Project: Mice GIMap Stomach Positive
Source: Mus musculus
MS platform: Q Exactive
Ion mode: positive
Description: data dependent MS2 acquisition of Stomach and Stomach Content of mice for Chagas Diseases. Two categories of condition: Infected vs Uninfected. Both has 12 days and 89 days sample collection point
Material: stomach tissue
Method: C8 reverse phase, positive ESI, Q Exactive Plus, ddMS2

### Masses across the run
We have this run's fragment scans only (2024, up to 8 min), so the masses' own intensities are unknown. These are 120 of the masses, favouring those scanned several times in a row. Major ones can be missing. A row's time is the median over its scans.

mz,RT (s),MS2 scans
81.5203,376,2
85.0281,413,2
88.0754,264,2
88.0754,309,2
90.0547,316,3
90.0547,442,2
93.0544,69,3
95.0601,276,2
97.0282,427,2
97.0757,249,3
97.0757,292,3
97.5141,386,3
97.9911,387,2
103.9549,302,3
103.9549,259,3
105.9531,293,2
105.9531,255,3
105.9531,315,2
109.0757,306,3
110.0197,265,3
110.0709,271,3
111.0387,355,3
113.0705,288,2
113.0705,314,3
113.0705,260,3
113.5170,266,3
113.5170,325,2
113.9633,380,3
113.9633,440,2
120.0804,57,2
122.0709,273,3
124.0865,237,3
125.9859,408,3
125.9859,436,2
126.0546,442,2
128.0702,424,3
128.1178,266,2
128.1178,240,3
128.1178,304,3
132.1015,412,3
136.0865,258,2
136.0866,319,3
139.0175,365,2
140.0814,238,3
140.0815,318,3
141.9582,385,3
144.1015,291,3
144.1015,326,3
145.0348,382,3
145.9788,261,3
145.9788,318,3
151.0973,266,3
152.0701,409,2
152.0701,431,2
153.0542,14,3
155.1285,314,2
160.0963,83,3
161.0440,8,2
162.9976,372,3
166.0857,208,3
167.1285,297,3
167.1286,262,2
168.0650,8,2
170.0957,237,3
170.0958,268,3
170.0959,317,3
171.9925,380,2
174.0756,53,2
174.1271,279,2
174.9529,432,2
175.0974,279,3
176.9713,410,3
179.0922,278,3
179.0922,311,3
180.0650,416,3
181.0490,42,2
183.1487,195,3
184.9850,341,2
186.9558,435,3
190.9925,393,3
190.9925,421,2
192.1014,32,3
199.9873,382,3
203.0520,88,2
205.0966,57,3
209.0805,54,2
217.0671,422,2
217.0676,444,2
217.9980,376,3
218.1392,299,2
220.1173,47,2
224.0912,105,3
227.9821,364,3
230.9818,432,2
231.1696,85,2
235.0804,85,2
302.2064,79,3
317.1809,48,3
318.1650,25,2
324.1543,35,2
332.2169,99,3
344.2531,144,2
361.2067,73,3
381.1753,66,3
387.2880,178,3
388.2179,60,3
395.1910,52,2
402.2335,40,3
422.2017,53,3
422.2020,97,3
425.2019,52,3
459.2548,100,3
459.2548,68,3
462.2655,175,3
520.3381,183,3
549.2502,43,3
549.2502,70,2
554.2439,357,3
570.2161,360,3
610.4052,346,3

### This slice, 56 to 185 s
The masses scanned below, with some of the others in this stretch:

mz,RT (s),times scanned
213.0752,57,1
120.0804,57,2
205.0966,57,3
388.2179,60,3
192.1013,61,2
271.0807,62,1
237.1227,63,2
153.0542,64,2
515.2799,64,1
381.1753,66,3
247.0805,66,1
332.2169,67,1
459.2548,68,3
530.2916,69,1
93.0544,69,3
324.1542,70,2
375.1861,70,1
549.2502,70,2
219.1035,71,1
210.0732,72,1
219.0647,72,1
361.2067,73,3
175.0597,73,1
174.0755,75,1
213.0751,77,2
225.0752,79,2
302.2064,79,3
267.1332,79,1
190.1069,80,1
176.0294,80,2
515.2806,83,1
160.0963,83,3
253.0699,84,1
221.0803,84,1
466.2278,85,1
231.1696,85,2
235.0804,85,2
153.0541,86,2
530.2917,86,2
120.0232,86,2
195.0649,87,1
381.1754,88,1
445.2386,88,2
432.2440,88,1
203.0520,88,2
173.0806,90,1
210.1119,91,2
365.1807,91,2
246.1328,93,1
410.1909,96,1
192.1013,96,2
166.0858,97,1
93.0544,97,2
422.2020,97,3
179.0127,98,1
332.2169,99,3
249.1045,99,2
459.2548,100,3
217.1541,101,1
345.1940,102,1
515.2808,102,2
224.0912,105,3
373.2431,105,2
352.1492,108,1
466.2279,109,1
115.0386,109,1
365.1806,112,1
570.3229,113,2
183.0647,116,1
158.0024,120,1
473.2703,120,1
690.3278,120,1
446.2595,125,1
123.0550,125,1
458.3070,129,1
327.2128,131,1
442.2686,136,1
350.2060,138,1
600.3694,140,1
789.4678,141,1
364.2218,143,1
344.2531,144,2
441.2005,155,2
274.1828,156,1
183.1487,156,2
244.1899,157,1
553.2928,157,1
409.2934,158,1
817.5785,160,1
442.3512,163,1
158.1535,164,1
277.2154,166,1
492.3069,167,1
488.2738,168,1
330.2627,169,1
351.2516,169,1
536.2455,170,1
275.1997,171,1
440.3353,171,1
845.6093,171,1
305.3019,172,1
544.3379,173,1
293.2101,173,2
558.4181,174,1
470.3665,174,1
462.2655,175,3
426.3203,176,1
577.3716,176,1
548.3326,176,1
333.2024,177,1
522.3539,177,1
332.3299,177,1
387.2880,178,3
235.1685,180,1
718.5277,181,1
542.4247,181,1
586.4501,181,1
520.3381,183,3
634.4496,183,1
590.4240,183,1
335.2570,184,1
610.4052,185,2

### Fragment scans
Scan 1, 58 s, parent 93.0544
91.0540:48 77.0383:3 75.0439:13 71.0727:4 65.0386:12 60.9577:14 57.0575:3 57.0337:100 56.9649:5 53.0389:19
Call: Likely formula C3H8O3 ([M+H]+, ion C3H9O3+).
Ranked candidates for C3H8O3 [M+H]+: Glycerol, OCC(O)CO, p=62%; something else, p=38%
Peak assignments: 75.0439: C3H7O2+ (H2O lost); 57.0337: C3H5O+ (2 H2O lost)

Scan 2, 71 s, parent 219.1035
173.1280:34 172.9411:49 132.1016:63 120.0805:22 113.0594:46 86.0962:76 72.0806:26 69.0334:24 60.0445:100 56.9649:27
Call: Fragments with one fitting formula: 173.1280 C8H17N2O2+, 113.0594 C6H9O2+, 69.0334 C4H5O+.

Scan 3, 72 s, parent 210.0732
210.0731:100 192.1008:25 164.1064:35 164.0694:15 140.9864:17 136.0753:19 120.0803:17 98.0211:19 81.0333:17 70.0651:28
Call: Fragments with one fitting formula: 81.0333 C5H5O+, 70.0651 C4H8N+. Often a marker: 70.0651 (proline immonium); isomers are possible.

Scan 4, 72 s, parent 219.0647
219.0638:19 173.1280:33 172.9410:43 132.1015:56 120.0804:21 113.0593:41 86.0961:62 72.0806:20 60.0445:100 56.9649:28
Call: Fragments with one fitting formula: 113.0593 C6H9O2+, 86.0961 C5H12N+, 72.0806 C4H10N+, 60.0445 C2H6NO+. Often a marker: 86.0961 (leucine or isoleucine immonium); isomers are possible.

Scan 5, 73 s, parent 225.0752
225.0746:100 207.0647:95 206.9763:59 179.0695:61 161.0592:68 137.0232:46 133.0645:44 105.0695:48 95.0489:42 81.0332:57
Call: Level 4: C11H12O5 | [M+H]+.
Peak assignments: 225.0746: C11H13O5+ (precursor); 207.0647: C11H11O4+ (H2O lost); 179.0695: C10H11O3+ (CH2O2 lost); 161.0592: C10H9O2+ (CH2O2 + H2O lost); 137.0232: C7H5O3+ (C4H8O2 lost); 133.0645: C9H9O+ (C2H4O4 lost); 105.0695: C8H9+; 95.0489: C6H7O+; 81.0332: C5H5O+

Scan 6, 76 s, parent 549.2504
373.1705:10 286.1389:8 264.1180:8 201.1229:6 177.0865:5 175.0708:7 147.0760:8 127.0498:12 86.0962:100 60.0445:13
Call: Likely formula C21H36N6O11 ([M+H]+, ion C21H37N6O11+). Class: Polypeptides.
Peak assignments: 286.1389: C12H20N3O5+; 264.1180: C9H18N3O6+; 201.1229: C9H17N2O3+; 177.0865: C6H13N2O4+; 175.0708: C6H11N2O4+; 147.0760: C5H11N2O3+; 127.0498: C5H7N2O2+; 86.0962: C5H12N+; 60.0445: C2H6NO+

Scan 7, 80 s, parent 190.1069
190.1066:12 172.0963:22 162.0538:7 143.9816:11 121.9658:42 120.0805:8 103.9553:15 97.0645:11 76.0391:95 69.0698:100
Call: Composition C8H16NO4+; not identified further.
Peak assignments: 190.1066: C8H16NO4+ (precursor); 172.0963: C8H14NO3+ (H2O lost); 97.0645: C6H9O+ (C2H7NO3 lost); 76.0391: C2H6NO2+; 69.0698: C5H9+

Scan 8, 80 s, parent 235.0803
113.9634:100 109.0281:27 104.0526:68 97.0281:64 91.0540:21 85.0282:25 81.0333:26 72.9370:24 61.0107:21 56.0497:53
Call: Fragments with one fitting formula: 109.0281 C6H5O2+, 97.0281 C5H5O2+, 91.0540 C7H7+, 85.0282 C4H5O2+, 81.0333 C5H5O+, 56.0497 C3H6N+. Often a marker: 91.0540 (benzyl or tropylium); isomers are possible.

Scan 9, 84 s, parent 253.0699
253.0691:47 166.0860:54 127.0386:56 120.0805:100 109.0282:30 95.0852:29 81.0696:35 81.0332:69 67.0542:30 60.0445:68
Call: Possibly a dimer of the ion at 127.0386. Fragments with one fitting formula: 127.0386 C6H7O3+, 109.0282 C6H5O2+, 95.0852 C7H11+, 81.0696 C6H9+, 81.0332 C5H5O+, 67.0542 C5H7+, 60.0445 C2H6NO+.

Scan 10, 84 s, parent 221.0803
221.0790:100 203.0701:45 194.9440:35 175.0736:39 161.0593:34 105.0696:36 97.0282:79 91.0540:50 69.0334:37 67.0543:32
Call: Formula only (level 4): ion C12H13O4+; adduct uncertain.
Peak assignments: 221.0790: C12H13O4+ (precursor); 203.0701: C12H11O3+ (H2O lost); 161.0593: C10H9O2+ (C2H4O2 lost); 105.0696: C8H9+; 97.0282: C5H5O2+; 91.0540: C7H7+; 69.0334: C4H5O+; 67.0543: C5H7+

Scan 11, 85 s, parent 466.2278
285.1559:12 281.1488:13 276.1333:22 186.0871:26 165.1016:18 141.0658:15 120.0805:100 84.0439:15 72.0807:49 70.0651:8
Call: Ion formula probably C21H32N5O7+. This ion alone may not settle the call.
Peak assignments: 281.1488: C14H21N2O4+; 276.1333: C14H18N3O3+; 186.0871: C7H12N3O3+; 165.1016: C9H13N2O+; 141.0658: C6H9N2O2+; 120.0805: C8H10N+; 84.0439: C4H6NO+; 72.0807: C4H10N+; 70.0651: C4H8N+

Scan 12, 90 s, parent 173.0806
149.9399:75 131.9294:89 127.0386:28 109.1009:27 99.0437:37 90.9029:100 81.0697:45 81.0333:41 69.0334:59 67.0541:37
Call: Ion formula probably C8H13O4+. This ion alone may not settle the call.
Peak assignments: 127.0386: C6H7O3+ (C2H6O lost); 99.0437: C5H7O2+ (C3H6O2 lost); 81.0697: C6H9+ (C2H4O4 lost); 81.0333: C5H5O+ (C3H8O3 lost); 69.0334: C4H5O+; 67.0541: C5H7+

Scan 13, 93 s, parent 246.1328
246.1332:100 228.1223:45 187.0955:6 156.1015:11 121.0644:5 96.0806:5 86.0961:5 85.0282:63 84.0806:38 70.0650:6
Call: acylcarnitine; CAR 4:1;O; C11H19NO5; [M+H]+. Only the carbons, unsaturation and extra oxygens of the chain are known.
Peak assignments: 246.1332: C11H20NO5+ (precursor); 228.1223: C11H18NO4+ (H2O lost); 187.0955: C9H15O4+ (C2H5NO lost); 156.1015: C8H14NO2+ (C3H6O3 lost); 121.0644: C8H9O+; 96.0806: C6H10N+; 86.0961: C5H12N+; 85.0282: C4H5O2+; 84.0806: C5H10N+; 70.0650: C4H8N+

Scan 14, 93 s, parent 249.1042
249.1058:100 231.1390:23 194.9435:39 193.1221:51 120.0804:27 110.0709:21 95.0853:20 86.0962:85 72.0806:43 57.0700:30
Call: Fragments with one fitting formula: 120.0804 C8H10N+, 95.0853 C7H11+, 72.0806 C4H10N+, 57.0700 C4H9+. Often a marker: 120.0804 (phenylalanine immonium); isomers are possible.

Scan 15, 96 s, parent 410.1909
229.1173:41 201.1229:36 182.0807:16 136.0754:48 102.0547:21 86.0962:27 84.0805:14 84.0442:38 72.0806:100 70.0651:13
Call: Likely formula C19H27N3O7 ([M+H]+, ion C19H28N3O7+).
Ranked candidates for C19H27N3O7 [M+H]+: Val-Glu-Tyr, CC(C)C(N)C(=O)NC(CCC(=O)O)C(=O)NC(Cc1ccc(O)cc1)C(=O)O, p=48%; Glu-Val-Tyr, CC(C)C(NC(=O)C(N)CCC(=O)O)C(=O)NC(Cc1ccc(O)cc1)C(=O)O, p=8%; something else, p=44%
Peak assignments: 229.1173: C10H17N2O4+; 201.1229: C9H17N2O3+; 182.0807: C9H12NO3+; 136.0754: C8H10NO+; 102.0547: C4H8NO2+; 86.0962: C5H12N+; 84.0805: C5H10N+; 84.0442: C4H6NO+; 72.0806: C4H10N+; 70.0651: C4H8N+

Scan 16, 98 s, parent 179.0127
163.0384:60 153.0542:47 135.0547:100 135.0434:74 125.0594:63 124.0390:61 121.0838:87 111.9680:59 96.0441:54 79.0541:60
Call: Not annotated.

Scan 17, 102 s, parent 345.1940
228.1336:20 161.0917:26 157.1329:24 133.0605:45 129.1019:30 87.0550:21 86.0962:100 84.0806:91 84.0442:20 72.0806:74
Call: Fragments with one fitting formula: 161.0917 C6H13N2O3+, 157.1329 C8H17N2O+, 129.1019 C6H13N2O+, 87.0550 C3H7N2O+, 86.0962 C5H12N+, 84.0806 C5H10N+, 84.0442 C4H6NO+, 72.0806 C4H10N+. Often a marker: 86.0962 (leucine or isoleucine immonium), 84.0806 (lysine or pipecolate immonium), 84.0442 (glutamate or glutamine fragment); isomers are possible. Ranked ion formulas (unconfirmed): C15H29N4O3S+, score 0.40.

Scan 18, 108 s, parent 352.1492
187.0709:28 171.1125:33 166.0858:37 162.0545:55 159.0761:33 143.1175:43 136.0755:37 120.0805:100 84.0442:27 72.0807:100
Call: Likely formula C16H21N3O6 ([M+H]+, ion C16H22N3O6+).
Ranked candidates for C16H21N3O6 [M+H]+: Gly-Glu-Phe, NCC(=O)NC(CCC(=O)O)C(=O)NC(Cc1ccccc1)C(=O)O, p=15%; Glu-Gly-Phe, NC(CCC(=O)O)C(=O)NCC(=O)NC(Cc1ccccc1)C(=O)O, p=8%; Ala-Asp-Phe, CC(N)C(=O)NC(CC(=O)O)C(=O)NC(Cc1ccccc1)C(=O)O, p=3%; something else, p=74%
Peak assignments: 187.0709: C7H11N2O4+; 171.1125: C8H15N2O2+; 166.0858: C9H12NO2+; 162.0545: C9H8NO2+; 159.0761: C6H11N2O3+; 143.1175: C7H15N2O+; 136.0755: C8H10NO+; 120.0805: C8H10N+; 84.0442: C4H6NO+; 72.0807: C4H10N+

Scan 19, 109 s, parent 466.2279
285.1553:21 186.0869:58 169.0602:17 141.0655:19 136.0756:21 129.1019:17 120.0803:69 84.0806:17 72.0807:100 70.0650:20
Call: Likely formula C21H31N5O7 ([M+H]+, ion C21H32N5O7+).
Peak assignments: 285.1553: C12H21N4O4+; 186.0869: C7H12N3O3+; 169.0602: C7H9N2O3+; 141.0655: C6H9N2O2+; 136.0756: C8H10NO+; 129.1019: C6H13N2O+; 120.0803: C8H10N+; 84.0806: C5H10N+; 72.0807: C4H10N+; 70.0650: C4H8N+

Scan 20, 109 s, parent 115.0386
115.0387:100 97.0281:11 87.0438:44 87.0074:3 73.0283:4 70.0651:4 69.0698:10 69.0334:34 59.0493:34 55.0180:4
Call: Level 3: related to the [M+H]+ ion of 4-Hydroxy-6-methyl-2-pyrone, Cc1cc(O)cc(=O)o1, with -C (-12.0000 Da). Ion C5H7O3+, neutral C5H6O3. The formula is firmer than the structure.
Peak assignments: 115.0387: C5H7O3+ (precursor); 97.0281: C5H5O2+ (H2O lost); 87.0438: C4H7O2+ (CO lost); 87.0074: C3H3O3+ (C2H4 lost); 73.0283: C3H5O2+ (C2H2O lost); 69.0334: C4H5O+ (CH2O2 lost); 59.0493: C3H7O+ (C2O2 lost); 55.0180: C3H3O+ (C2H4O2 lost)

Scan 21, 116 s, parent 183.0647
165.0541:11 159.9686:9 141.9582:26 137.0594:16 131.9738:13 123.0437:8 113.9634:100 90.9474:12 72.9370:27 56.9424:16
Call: Ion formula probably C9H11O4+. Some main peaks are unassigned, so the spectrum may be mixed.

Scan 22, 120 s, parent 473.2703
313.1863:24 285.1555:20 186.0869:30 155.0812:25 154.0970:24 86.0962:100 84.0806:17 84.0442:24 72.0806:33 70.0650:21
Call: Likely formula C20H36N6O7 ([M+H]+, ion C20H37N6O7+).
Ranked candidates for C20H36N6O7 [M+H]+: CCC(C)C(NC(=O)C(C)NC(=O)C(N)CCC(N)=O)C(=O)NC(C)C(=O)NC(C)C(=O)O (in silico), p=17%; something else, p=83%
Peak assignments: 313.1863: C14H25N4O4+; 285.1555: C12H21N4O4+; 186.0869: C7H12N3O3+; 155.0812: C7H11N2O2+; 154.0970: C7H12N3O+; 86.0962: C5H12N+; 84.0806: C5H10N+; 84.0442: C4H6NO+; 72.0806: C4H10N+; 70.0650: C4H8N+

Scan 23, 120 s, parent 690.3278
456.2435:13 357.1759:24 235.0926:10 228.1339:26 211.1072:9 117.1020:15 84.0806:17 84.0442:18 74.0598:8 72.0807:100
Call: Fragments with one fitting formula: 117.1020 C5H13N2O+, 84.0806 C5H10N+, 84.0442 C4H6NO+, 74.0598 C3H8NO+, 72.0807 C4H10N+. Often a marker: 84.0806 (lysine or pipecolate immonium), 84.0442 (glutamate or glutamine fragment); isomers are possible.

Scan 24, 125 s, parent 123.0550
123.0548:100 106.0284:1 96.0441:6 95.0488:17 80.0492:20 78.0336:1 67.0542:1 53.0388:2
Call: Likely Nicotinamide, NC(=O)c1cccnc1 (C6H6N2O, [M+H]+).
Ranked candidates for C6H6N2O [M+H]+: Nicotinamide, NC(=O)c1cccnc1, p=82%; something else, p=18%
Peak assignments: 123.0548: C6H7N2O+ (precursor); 106.0284: C6H4NO+ (NH3 lost); 96.0441: C5H6NO+ (HCN lost); 80.0492: C5H6N+ (HNCO lost); 78.0336: C5H4N+ (CH3NO lost); 67.0542: C5H7+ (CN2O lost); 53.0388: C4H5+ (C2H2N2O lost)

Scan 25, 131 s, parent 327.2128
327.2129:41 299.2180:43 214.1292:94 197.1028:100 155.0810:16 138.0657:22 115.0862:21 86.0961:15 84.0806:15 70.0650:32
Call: Mass differences fit CO to 299.2180. Fragments with one fitting formula: 138.0657 C6H8N3O+, 115.0862 C5H11N2O+, 86.0961 C5H12N+, 84.0806 C5H10N+, 70.0650 C4H8N+. Often a marker: 86.0961 (leucine or isoleucine immonium), 70.0650 (proline immonium); isomers are possible. Ranked ion formulas (unconfirmed): C14H27N6O3+, score 0.38.

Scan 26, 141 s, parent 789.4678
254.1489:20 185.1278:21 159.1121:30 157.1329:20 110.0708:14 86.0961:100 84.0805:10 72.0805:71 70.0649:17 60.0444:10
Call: Likely formula C35H64N8O12 ([M+H]+, ion C35H65N8O12+). A better scan would help confirm this.
Ranked candidates for C35H64N8O12 [M+H]+: CC(C)CC(N)C(=O)NC(C)C(=O)NC(CO)C(=O)NC(C(=O)NC(CO)C(=O)NC(C(=O)NC(C(=O)NC(CC(C)C)C(=O)O)C(C)C)C(C)O)C(C)C, p=40%; something else, p=60%
Peak assignments: 254.1489: C12H20N3O3+; 185.1278: C9H17N2O2+; 159.1121: C7H15N2O2+; 157.1329: C8H17N2O+; 110.0708: C5H8N3+; 86.0961: C5H12N+; 84.0805: C5H10N+; 72.0805: C4H10N+; 70.0649: C4H8N+; 60.0444: C2H6NO+

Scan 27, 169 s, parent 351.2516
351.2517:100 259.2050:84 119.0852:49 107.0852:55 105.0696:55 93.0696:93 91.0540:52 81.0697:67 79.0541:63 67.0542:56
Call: Composition C21H35O4+; not identified further. Possibly formed in the source.
Peak assignments: 351.2517: C21H35O4+ (precursor); 259.2050: C18H27O+ (C3H8O3 lost); 119.0852: C9H11+; 107.0852: C8H11+; 105.0696: C8H9+; 93.0696: C7H9+; 91.0540: C7H7+; 81.0697: C6H9+; 79.0541: C6H7+; 67.0542: C5H7+

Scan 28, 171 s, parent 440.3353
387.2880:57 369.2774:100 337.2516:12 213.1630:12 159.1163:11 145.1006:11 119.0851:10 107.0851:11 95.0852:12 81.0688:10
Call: [M+NH4]+ of C25H42O5: Cholic Acid, Methyl Ester, COC(=O)CCC(C)C1CCC2C3C(O)CC4CC(O)CCC4(C)C3CC(O)C12C, or an isomer much like it.
Ranked candidates for C25H42O5 [M+NH4]+: Cholic Acid, Methyl Ester, COC(=O)CCC(C)C1CCC2C3C(O)CC4CC(O)CCC4(C)C3CC(O)C12C, p=28%; CC(CC(C)C1CCC2C3C(O)CC4CC(O)CCC4(C)C3CC(O)C12C)C(=O)O, p=6%; COC(=O)CCC(C)C1CC(O)C2C3C(O)CC4CC(O)CCC4(C)C3CCC12C, p=3%; something else, p=63%
Peak assignments: 387.2880: C25H39O3+ (2 H2O + NH3 lost); 369.2774: C25H37O2+; 337.2516: C24H33O+; 213.1630: C16H21+; 159.1163: C12H15+; 145.1006: C11H13+; 119.0851: C9H11+; 107.0851: C8H11+; 95.0852: C7H11+; 81.0688: C6H9+

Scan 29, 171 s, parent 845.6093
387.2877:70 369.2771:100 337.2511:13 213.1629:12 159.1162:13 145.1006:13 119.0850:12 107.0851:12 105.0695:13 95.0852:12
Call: Elutes with scan 28, and the two masses fit one molecule, C25H42O5, as [M+NH4]+ there and [2M+H]+ here. So this ion is probably C50H85O10+.
Peak assignments: 387.2877: C25H39O3+; 369.2771: C25H37O2+; 337.2511: C24H33O+; 213.1629: C16H21+; 159.1162: C12H15+; 145.1006: C11H13+; 119.0850: C9H11+; 107.0851: C8H11+; 105.0695: C8H9+; 95.0852: C7H11+

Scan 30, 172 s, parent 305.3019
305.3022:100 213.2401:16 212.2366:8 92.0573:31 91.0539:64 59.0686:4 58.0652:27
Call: [M]+ of C21H38N: Benzododecinium, CCCCCCCCCCCC[N+](C)(C)Cc1ccccc1, or an isomer much like it. Class: Benzene and substituted derivatives. What was isolated is the M+1 isotope of that ion.

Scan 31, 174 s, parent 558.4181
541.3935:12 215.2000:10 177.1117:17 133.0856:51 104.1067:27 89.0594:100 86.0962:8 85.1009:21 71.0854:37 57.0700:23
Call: Composition C27H60NO10+; not identified further.
Peak assignments: 541.3935: C27H57O10+ (NH3 lost); 215.2000: C13H27O2+; 177.1117: C8H17O4+; 133.0856: C6H13O3+; 89.0594: C4H9O2+; 85.1009: C6H13+; 71.0854: C5H11+; 57.0700: C4H9+

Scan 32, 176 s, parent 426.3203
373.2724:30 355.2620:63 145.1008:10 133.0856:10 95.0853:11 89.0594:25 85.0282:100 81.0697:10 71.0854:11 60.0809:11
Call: Lipid: CAR 17:2;O (C24H43NO5, [M+H]+).
Peak assignments: 373.2724: C24H37O3+ (2 H2O + NH3 lost); 355.2620: C24H35O2+; 145.1008: C11H13+; 95.0853: C7H11+; 85.0282: C4H5O2+; 81.0697: C6H9+; 71.0854: C5H11+; 60.0809: C3H10N+

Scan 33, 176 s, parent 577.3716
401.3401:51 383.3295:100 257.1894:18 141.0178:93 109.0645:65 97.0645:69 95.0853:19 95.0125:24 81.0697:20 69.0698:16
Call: Likely formula C33H52O8 ([M+H]+, ion C33H53O8+).
Peak assignments: 401.3401: C27H45O2+; 383.3295: C27H43O+; 257.1894: C18H25O+; 141.0178: C6H5O4+; 109.0645: C7H9O+; 97.0645: C6H9O+; 95.0853: C7H11+; 95.0125: C5H3O2+; 81.0697: C6H9+; 69.0698: C5H9+

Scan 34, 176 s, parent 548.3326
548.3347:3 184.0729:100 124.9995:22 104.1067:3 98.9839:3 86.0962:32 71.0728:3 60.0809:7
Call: Composition C27H51NO8P+; not identified further.
Peak assignments: 548.3347: C27H51NO8P+ (precursor); 184.0729: C5H15NO4P+; 124.9995: C2H6O4P+; 86.0962: C5H12N+; 60.0809: C3H10N+

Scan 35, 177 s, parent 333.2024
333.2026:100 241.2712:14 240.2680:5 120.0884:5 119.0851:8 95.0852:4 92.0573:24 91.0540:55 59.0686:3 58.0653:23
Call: Likely formula C18H30O4 ([M+Na]+, ion C18H30NaO4+).
Peak assignments: 333.2026: C18H30NaO4+ (precursor); 119.0851: C9H11+; 95.0852: C7H11+; 91.0540: C7H7+

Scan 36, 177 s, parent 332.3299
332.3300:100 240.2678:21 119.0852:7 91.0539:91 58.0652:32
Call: [M]+ of C23H42N: Benzyl-dimethyl-tetradecylammonium, CCCCCCCCCCCCCC[N+](C)(C)Cc1ccccc1, or an isomer much like it.
Peak assignments: 332.3300: C23H42N+ (precursor); 240.2678: C16H34N+ (C7H8 lost); 119.0852: C9H11+; 91.0539: C7H7+; 58.0652: C3H8N+

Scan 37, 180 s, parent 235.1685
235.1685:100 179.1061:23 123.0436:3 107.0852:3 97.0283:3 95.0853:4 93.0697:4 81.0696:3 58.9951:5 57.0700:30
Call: Composition C15H23O2+; not identified further.
Peak assignments: 235.1685: C15H23O2+ (precursor); 179.1061: C11H15O2+ (C4H8 lost); 123.0436: C7H7O2+; 107.0852: C8H11+; 97.0283: C5H5O2+; 95.0853: C7H11+; 93.0697: C7H9+; 81.0696: C6H9+; 57.0700: C4H9+

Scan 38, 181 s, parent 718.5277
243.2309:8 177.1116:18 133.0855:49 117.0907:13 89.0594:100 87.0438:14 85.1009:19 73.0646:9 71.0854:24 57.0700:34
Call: Likely formula C35H72O13 ([M+NH4]+, ion C35H76NO13+).
Ranked candidates for C35H72O13 [M+NH4]+: CCCCCCCCCCCOCCOCCOCCOCCOCCOCCOCCOCCOCCOCCOCCOCCO, p=48%; something else, p=52%
Peak assignments: 243.2309: C15H31O2+; 177.1116: C8H17O4+; 133.0855: C6H13O3+; 117.0907: C6H13O2+; 89.0594: C4H9O2+; 87.0438: C4H7O2+; 85.1009: C6H13+; 73.0646: C4H9O+; 71.0854: C5H11+; 57.0700: C4H9+

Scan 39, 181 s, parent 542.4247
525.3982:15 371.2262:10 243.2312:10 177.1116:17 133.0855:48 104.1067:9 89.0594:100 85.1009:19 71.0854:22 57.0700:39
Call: Composition C27H60NO9+; not identified further.
Peak assignments: 525.3982: C27H57O9+ (NH3 lost); 371.2262: C16H35O9+; 243.2312: C15H31O2+; 177.1116: C8H17O4+; 133.0855: C6H13O3+; 89.0594: C4H9O2+; 85.1009: C6H13+; 71.0854: C5H11+; 57.0700: C4H9+

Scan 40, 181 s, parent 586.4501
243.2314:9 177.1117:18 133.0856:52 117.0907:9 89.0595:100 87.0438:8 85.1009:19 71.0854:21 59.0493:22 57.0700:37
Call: Composition C29H64NO10+; not identified further. Class: Organooxygen compounds.
Peak assignments: 243.2314: C15H31O2+; 177.1117: C8H17O4+; 133.0856: C6H13O3+; 117.0907: C6H13O2+; 89.0595: C4H9O2+; 87.0438: C4H7O2+; 85.1009: C6H13+; 71.0854: C5H11+; 59.0493: C3H7O+; 57.0700: C4H9+

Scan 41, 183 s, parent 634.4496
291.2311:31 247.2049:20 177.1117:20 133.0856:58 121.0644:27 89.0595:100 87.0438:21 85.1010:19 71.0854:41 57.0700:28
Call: Composition C33H64NO10+; not identified further.
Peak assignments: 291.2311: C19H31O2+; 247.2049: C17H27O+; 177.1117: C8H17O4+; 133.0856: C6H13O3+; 121.0644: C8H9O+; 89.0595: C4H9O2+; 87.0438: C4H7O2+; 85.1010: C6H13+; 71.0854: C5H11+; 57.0700: C4H9+

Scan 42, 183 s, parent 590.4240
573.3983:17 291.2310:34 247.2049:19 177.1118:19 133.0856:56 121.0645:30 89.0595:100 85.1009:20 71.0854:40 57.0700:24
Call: Composition C31H60NO9+; not identified further.
Peak assignments: 573.3983: C31H57O9+ (NH3 lost); 291.2310: C19H31O2+; 247.2049: C17H27O+; 121.0645: C8H9O+; 85.1009: C6H13+; 71.0854: C5H11+; 57.0700: C4H9+

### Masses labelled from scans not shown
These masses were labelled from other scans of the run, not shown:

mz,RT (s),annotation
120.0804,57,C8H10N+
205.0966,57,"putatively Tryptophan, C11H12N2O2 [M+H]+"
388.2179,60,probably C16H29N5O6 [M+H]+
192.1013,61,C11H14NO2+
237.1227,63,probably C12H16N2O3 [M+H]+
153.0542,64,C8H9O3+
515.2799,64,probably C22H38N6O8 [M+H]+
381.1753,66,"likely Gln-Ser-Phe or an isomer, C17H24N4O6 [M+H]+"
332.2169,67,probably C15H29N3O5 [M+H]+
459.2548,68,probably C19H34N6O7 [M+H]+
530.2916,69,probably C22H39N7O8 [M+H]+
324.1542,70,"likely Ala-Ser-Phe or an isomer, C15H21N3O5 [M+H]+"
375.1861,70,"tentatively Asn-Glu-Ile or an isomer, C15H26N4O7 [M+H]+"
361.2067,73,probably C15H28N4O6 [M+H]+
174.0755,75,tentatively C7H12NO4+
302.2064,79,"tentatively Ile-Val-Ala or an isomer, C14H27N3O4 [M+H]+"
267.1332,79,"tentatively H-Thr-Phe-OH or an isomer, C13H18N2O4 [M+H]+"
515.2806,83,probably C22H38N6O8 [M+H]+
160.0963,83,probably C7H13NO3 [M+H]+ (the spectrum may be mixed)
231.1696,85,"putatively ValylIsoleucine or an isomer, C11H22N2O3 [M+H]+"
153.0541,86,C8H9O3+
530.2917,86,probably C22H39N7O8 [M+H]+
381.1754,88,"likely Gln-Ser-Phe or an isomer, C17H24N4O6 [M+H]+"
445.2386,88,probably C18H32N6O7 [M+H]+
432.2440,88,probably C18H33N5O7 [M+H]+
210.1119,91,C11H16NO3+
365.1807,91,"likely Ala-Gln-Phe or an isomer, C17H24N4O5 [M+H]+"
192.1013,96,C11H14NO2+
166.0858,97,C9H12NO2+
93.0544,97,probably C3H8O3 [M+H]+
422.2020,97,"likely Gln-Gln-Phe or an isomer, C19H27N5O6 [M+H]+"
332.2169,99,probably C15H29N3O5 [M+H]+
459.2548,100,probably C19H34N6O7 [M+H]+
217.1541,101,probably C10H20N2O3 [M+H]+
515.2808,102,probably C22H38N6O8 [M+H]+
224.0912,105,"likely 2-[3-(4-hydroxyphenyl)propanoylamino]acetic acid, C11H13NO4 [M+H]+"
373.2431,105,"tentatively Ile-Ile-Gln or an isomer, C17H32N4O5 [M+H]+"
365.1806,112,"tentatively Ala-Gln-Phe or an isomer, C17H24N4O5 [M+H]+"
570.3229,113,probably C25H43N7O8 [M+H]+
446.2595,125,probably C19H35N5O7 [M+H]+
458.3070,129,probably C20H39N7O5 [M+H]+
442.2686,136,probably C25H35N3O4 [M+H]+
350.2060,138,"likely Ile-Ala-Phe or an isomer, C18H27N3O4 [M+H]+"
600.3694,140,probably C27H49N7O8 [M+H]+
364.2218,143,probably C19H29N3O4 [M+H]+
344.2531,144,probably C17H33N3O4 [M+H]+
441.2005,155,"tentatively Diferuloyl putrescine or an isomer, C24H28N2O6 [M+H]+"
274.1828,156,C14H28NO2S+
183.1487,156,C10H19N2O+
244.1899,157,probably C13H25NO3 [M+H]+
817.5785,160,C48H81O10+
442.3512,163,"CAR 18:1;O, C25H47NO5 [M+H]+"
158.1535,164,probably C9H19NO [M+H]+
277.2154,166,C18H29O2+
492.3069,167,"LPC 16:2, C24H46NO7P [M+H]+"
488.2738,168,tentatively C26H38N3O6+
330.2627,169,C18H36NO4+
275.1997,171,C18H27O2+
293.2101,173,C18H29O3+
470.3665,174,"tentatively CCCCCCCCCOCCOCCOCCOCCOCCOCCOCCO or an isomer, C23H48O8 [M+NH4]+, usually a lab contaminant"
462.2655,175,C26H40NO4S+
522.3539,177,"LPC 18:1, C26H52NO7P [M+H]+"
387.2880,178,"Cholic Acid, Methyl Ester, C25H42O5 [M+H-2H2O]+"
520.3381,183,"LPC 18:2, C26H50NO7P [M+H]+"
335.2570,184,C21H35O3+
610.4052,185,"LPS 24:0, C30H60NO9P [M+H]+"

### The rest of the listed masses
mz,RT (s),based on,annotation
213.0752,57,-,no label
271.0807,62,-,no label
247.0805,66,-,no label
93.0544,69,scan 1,probably C3H8O3 [M+H]+
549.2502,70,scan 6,probably C21H36N6O11 [M+H]+
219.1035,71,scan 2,no label
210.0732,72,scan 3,no label
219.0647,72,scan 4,no label
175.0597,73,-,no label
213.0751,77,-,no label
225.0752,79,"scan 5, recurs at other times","probably C11H12O5 [M+H]+ (perhaps background, or a peak's tail)"
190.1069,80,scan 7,C8H16NO4+
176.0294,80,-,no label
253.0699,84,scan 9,no label
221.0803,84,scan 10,C12H13O4+
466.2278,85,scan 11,tentatively C21H32N5O7+
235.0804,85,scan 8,no label
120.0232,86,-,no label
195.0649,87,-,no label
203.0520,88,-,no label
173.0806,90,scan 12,tentatively C8H13O4+
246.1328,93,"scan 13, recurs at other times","CAR 4:1;O, C11H19NO5 [M+H]+ (perhaps background, or a peak's tail)"
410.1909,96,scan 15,probably C19H27N3O7 [M+H]+
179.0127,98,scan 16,no label
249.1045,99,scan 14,no label
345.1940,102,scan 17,no label
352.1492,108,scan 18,probably C16H21N3O6 [M+H]+
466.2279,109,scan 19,probably C21H31N5O7 [M+H]+
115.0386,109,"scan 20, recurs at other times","probably C5H6O3 [M+H]+ (perhaps background, or a peak's tail)"
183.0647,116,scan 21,tentatively C9H11O4+ (the spectrum may be mixed)
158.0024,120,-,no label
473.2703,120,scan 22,probably C20H36N6O7 [M+H]+
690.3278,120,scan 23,no label
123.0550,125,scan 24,"likely Nicotinamide, C6H6N2O [M+H]+"
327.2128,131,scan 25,no label
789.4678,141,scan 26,probably C35H64N8O12 [M+H]+
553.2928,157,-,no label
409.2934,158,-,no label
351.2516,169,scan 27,C21H35O4+
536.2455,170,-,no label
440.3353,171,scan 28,"Cholic Acid, Methyl Ester or an isomer, C25H42O5 [M+NH4]+"
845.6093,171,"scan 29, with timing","probably [2M+H]+ of the molecule that gives 440.3353 (Cholic Acid, Methyl Ester or an isomer)"
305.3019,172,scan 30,perhaps an isotope peak of C21H38N+
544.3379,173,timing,probably [M+Na]+ of the molecule that gives 522.3539 (LPC 18:1)
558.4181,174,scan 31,C27H60NO10+
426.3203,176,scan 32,"CAR 17:2;O, C24H43NO5 [M+H]+"
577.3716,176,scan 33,probably C33H52O8 [M+H]+
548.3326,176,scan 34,C27H51NO8P+
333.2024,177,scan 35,probably C18H30O4 [M+Na]+
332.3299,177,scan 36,"Benzyl-dimethyl-tetradecylammonium or an isomer, C23H42N [M]+, usually a lab contaminant"
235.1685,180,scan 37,C15H23O2+
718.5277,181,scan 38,"probably C35H72O13 [M+NH4]+, in a PEG-type series, so probably a contaminant"
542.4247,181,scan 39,"C27H60NO9+, in a PEG-type series, so probably a contaminant"
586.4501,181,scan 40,"C29H64NO10+, in a PEG-type series, so probably a contaminant"
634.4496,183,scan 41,C33H64NO10+
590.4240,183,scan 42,C31H60NO9+

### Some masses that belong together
- At 171 s, 2 masses probably come from one molecule, Cholic Acid, Methyl Ester or an isomer (C25H42O5): 440.3353 [M+NH4]+ and 845.6093 [2M+H]+.
- At 177 s, 2 masses probably come from one molecule, LPC 18:1 (C26H52NO7P): 522.3539 [M+H]+ and 544.3379 [M+Na]+.